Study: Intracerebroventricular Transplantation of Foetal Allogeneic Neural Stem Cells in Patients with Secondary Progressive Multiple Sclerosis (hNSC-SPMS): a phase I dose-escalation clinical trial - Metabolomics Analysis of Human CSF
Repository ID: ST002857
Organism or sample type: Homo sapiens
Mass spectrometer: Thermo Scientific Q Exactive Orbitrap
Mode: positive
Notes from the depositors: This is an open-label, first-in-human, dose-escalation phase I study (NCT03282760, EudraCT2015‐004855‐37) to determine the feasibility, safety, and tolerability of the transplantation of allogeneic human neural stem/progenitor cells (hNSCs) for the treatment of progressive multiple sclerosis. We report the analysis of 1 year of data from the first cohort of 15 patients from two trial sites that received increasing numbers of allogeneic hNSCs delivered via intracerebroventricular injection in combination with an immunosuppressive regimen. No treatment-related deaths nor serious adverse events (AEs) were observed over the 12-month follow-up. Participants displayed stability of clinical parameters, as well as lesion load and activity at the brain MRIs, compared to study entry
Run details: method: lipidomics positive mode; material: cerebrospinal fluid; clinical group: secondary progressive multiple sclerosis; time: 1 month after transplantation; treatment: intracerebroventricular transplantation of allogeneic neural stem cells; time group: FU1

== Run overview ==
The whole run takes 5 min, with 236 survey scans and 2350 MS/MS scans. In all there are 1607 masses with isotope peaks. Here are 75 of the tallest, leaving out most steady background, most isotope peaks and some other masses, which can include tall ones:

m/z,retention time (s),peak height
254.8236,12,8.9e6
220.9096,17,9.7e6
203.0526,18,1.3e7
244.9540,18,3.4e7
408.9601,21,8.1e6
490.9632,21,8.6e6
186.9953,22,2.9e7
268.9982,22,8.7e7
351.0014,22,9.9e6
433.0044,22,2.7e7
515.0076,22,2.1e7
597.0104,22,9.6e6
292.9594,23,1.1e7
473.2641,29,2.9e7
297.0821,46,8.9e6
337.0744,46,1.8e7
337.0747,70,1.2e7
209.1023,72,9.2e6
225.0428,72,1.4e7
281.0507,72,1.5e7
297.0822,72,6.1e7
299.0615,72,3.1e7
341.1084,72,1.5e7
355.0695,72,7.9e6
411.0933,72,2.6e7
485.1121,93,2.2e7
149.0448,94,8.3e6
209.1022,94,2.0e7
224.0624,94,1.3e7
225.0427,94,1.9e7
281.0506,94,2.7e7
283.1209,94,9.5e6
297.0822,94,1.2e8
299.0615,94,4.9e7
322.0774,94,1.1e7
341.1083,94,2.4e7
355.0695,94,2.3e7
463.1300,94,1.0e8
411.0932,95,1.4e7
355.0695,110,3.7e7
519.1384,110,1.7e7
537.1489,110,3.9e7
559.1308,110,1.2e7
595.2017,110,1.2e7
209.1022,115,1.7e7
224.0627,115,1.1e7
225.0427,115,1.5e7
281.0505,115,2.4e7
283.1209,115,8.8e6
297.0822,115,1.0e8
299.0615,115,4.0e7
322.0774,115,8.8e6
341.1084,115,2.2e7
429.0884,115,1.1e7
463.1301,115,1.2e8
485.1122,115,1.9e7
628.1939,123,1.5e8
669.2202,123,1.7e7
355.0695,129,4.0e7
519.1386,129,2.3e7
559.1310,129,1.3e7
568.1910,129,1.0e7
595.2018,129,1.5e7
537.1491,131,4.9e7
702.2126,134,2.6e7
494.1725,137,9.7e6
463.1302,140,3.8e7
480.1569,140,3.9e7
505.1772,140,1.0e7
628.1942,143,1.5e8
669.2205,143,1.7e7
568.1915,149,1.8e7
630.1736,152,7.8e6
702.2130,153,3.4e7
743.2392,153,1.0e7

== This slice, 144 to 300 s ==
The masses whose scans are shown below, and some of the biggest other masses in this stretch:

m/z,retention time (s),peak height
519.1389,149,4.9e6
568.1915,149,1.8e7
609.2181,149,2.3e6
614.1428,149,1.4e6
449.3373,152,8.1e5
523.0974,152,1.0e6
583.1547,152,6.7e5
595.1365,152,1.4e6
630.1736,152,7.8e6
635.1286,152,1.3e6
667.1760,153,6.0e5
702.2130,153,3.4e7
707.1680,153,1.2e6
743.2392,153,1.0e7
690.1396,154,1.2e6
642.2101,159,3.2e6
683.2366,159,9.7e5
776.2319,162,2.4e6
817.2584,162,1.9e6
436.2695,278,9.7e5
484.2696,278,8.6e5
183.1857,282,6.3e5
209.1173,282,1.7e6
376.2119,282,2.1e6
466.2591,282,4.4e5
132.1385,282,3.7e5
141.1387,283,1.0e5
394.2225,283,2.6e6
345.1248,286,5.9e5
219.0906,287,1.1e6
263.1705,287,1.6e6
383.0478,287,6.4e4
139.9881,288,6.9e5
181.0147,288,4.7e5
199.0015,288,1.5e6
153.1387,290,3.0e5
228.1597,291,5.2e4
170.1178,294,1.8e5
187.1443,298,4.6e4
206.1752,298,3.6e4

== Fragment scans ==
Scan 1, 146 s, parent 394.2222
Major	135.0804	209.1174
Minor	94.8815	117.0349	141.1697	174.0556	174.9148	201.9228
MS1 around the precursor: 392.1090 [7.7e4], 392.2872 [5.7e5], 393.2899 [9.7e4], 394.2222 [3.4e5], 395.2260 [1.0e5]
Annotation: [M+NH4]+ of C21H28O6, probably Bisphenol A bis(2,3-dihydroxypropyl) ether, CC(C)(c1ccc(OCC(O)CO)cc1)c1ccc(OCC(O)CO)cc1. (p = 0.84). Likely class: Benzene and substituted derivatives.
Peak formulas, by exact mass: 117.0349: C8H5O+; 135.0804: C9H11O+; 174.0556: C10H8NO2+; 209.1174: C12H17O3+ (*C(C)(C)c1ccc(OCC(O)CO)cc1)
Chance of each structure for C21H28O6 [M+NH4]+: Bisphenol A bis(2,3-dihydroxypropyl) ether, CC(C)(c1ccc(OCC(O)CO)cc1)c1ccc(OCC(O)CO)cc1 (84%); something else (16%)

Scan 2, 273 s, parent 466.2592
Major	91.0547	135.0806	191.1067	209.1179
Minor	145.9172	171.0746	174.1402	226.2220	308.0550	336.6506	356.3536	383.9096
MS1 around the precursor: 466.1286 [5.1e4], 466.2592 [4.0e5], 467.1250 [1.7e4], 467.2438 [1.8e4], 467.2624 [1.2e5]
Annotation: C28H36NO5+; most likely C28H32O5 as [M+NH4]+. No structure assigned. (p = 0.90). Likely class: Benzene and substituted derivatives.
Peak formulas, by exact mass: 91.0547: C7H7+; 135.0806: C9H11O+; 174.1402: C13H18+•; 191.1067: C12H15O2+; 209.1179: C12H17O3+
Chance of each structure for C28H32O5 [M+NH4]+: CC(C)(c1ccc(OCC(O)COCc2ccccc2)cc1)c1ccc(OCC2CO2)cc1 (in silico) (19%); something else (81%)

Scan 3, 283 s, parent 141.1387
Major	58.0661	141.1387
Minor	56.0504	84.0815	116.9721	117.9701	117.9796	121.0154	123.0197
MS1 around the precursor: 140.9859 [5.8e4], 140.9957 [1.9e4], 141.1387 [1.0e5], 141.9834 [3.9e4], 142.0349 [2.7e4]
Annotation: Ion formula C8H17N2+; adduct and structure open. This scan alone may not settle the call. (p = 0.98).
Peak formulas, by exact mass: 56.0504: C3H6N+; 58.0661: C3H8N+; 84.0815: C5H10N+; 141.1387: C8H17N2+ (precursor)

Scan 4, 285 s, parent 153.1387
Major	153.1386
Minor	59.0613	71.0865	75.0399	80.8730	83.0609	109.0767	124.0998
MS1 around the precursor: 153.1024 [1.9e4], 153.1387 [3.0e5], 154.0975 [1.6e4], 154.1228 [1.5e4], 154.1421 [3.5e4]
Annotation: Ion formula probably C9H17N2+. (p = 0.87).
Peak formulas, by exact mass: 59.0613: C2H7N2+; 71.0865: C5H11+; 83.0609: C4H7N2+; 109.0767: C6H9N2+; 153.1386: C9H17N2+ (precursor)

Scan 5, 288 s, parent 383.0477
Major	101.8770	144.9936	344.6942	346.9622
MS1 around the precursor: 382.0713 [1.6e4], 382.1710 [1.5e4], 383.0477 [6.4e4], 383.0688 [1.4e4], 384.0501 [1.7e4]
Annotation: Likely inorganic or metal-containing ion. (p = 0.65)

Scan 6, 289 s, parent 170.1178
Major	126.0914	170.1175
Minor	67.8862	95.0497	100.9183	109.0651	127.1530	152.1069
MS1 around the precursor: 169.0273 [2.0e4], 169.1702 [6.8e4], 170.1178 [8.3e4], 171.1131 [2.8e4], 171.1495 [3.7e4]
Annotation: Ion formula C9H16NO2+; adduct and structure open. (p = 0.99).
Peak formulas, by exact mass: 95.0497: C6H7O+; 109.0651: C7H9O+; 126.0914: C7H12NO+; 152.1069: C9H14NO+; 170.1175: C9H16NO2+ (precursor)

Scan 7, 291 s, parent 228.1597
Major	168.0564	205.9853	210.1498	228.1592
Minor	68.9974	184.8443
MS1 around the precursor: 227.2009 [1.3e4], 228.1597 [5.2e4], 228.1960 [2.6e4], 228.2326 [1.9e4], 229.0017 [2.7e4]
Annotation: Ion formula probably C12H22NO3+. The spectrum may be mixed.

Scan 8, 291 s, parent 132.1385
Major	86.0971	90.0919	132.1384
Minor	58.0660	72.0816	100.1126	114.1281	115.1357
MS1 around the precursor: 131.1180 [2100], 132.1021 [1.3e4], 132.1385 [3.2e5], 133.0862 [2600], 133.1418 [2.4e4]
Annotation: C7H18NO+; most likely C7H17NO as [M+H]+. No structure assigned. (p = 0.79). Likely class: Organonitrogen compounds.
Peak formulas, by exact mass: 58.0660: C3H8N+; 72.0816: C4H10N+; 86.0971: C5H12N+; 90.0919: C4H12NO+; 100.1126: C6H14N+; 114.1281: C7H16N+; 132.1384: C7H18NO+ (precursor)
Chance of each structure for C7H17NO [M+H]+: N-methyl-N-propylpropan-1-amine oxide, CCC[N+](C)([O-])CCC (in silico) (13%); something else (87%)

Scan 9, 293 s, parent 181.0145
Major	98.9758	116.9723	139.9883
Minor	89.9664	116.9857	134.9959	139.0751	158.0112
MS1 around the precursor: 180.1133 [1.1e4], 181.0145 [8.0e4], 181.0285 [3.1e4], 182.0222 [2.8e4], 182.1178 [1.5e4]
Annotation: Likely inorganic or metal-containing ion. (p = 0.80)

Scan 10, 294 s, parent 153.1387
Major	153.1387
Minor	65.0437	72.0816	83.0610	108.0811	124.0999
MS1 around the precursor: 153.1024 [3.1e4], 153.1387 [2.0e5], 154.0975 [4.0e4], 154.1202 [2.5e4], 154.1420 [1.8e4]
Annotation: Ion formula C9H17N2+; adduct and structure open. (p = 0.96).
Peak formulas, by exact mass: 72.0816: C4H10N+; 83.0610: C4H7N2+; 108.0811: C7H10N+; 153.1387: C9H17N2+ (precursor)

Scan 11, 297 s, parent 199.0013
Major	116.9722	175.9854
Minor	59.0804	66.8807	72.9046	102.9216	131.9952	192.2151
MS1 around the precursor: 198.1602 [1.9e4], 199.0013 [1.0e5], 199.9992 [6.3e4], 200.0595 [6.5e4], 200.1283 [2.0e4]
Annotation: Likely inorganic or metal-containing ion. (p = 0.80)

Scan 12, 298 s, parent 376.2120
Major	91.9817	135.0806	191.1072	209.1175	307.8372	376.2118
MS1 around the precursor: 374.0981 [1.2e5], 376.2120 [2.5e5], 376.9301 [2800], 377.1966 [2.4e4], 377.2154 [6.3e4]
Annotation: Ion formula C21H30NO5+; adduct and structure open. (p = 0.99). Likely class: Benzene and substituted derivatives.
Peak formulas, by exact mass: 135.0806: C9H11O+; 191.1072: C12H15O2+; 209.1175: C12H17O3+; 376.2118: C21H30NO5+ (precursor)

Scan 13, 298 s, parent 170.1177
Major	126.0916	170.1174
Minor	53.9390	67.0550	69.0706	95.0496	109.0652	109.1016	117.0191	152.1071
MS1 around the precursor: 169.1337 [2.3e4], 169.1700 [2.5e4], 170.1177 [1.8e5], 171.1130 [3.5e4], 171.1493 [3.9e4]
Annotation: Ion formula C9H16NO2+; adduct and structure open. (p = 0.99).
Peak formulas, by exact mass: 67.0550: C5H7+; 69.0706: C5H9+; 95.0496: C6H7O+; 109.0652: C7H9O+; 109.1016: C8H13+; 126.0916: C7H12NO+; 152.1071: C9H14NO+; 170.1174: C9H16NO2+ (precursor)

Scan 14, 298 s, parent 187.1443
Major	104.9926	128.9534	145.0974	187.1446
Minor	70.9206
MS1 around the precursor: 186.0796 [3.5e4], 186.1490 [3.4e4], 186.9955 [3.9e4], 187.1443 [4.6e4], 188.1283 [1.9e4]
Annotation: Ion formula probably C9H19N2O2+. The spectrum may be mixed.

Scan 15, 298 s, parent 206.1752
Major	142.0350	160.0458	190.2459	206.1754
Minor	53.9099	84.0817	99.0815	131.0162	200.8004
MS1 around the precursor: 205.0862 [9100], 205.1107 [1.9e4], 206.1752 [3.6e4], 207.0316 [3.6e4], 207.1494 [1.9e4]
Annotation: Unassigned.

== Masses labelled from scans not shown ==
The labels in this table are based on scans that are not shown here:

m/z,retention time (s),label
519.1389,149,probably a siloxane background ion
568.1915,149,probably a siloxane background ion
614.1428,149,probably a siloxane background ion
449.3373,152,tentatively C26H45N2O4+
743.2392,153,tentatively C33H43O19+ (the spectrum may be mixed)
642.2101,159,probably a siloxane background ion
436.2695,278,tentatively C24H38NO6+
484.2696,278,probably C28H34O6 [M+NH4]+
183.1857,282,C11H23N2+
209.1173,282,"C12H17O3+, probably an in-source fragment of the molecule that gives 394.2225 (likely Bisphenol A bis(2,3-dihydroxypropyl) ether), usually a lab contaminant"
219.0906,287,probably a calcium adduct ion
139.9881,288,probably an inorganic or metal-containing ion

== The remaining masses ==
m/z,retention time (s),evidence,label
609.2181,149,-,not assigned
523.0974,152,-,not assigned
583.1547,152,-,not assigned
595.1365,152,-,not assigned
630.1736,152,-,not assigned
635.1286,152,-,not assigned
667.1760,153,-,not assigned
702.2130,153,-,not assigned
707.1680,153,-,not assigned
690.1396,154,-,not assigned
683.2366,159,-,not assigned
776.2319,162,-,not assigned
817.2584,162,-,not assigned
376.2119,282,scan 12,C21H30NO5+
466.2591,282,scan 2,probably C28H32O5 [M+NH4]+
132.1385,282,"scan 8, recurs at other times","probably C7H17NO [M+H]+ (perhaps background, or a peak's tail)"
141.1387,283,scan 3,probably C8H17N2+
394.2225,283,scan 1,"likely Bisphenol A bis(2,3-dihydroxypropyl) ether, C21H28O6 [M+NH4]+, usually a lab contaminant"
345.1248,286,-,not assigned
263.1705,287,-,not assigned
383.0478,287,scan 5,probably an inorganic or metal-containing ion
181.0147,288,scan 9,probably an inorganic or metal-containing ion
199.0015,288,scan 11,probably an inorganic or metal-containing ion
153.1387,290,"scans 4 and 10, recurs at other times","tentatively C9H17N2+ (perhaps background, or a peak's tail)"
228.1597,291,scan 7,tentatively C12H22NO3+ (the spectrum may be mixed)
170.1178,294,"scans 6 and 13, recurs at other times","C9H16NO2+ (perhaps background, or a peak's tail)"
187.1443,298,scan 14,tentatively C9H19N2O2+ (the spectrum may be mixed)
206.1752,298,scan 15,not assigned

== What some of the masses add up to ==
- At 283 s, 2 masses probably come from one molecule, likely Bisphenol A bis(2,3-dihydroxypropyl) ether (C21H28O6), usually a lab contaminant: 394.2225 [M+NH4]+ and 209.1173 fragment.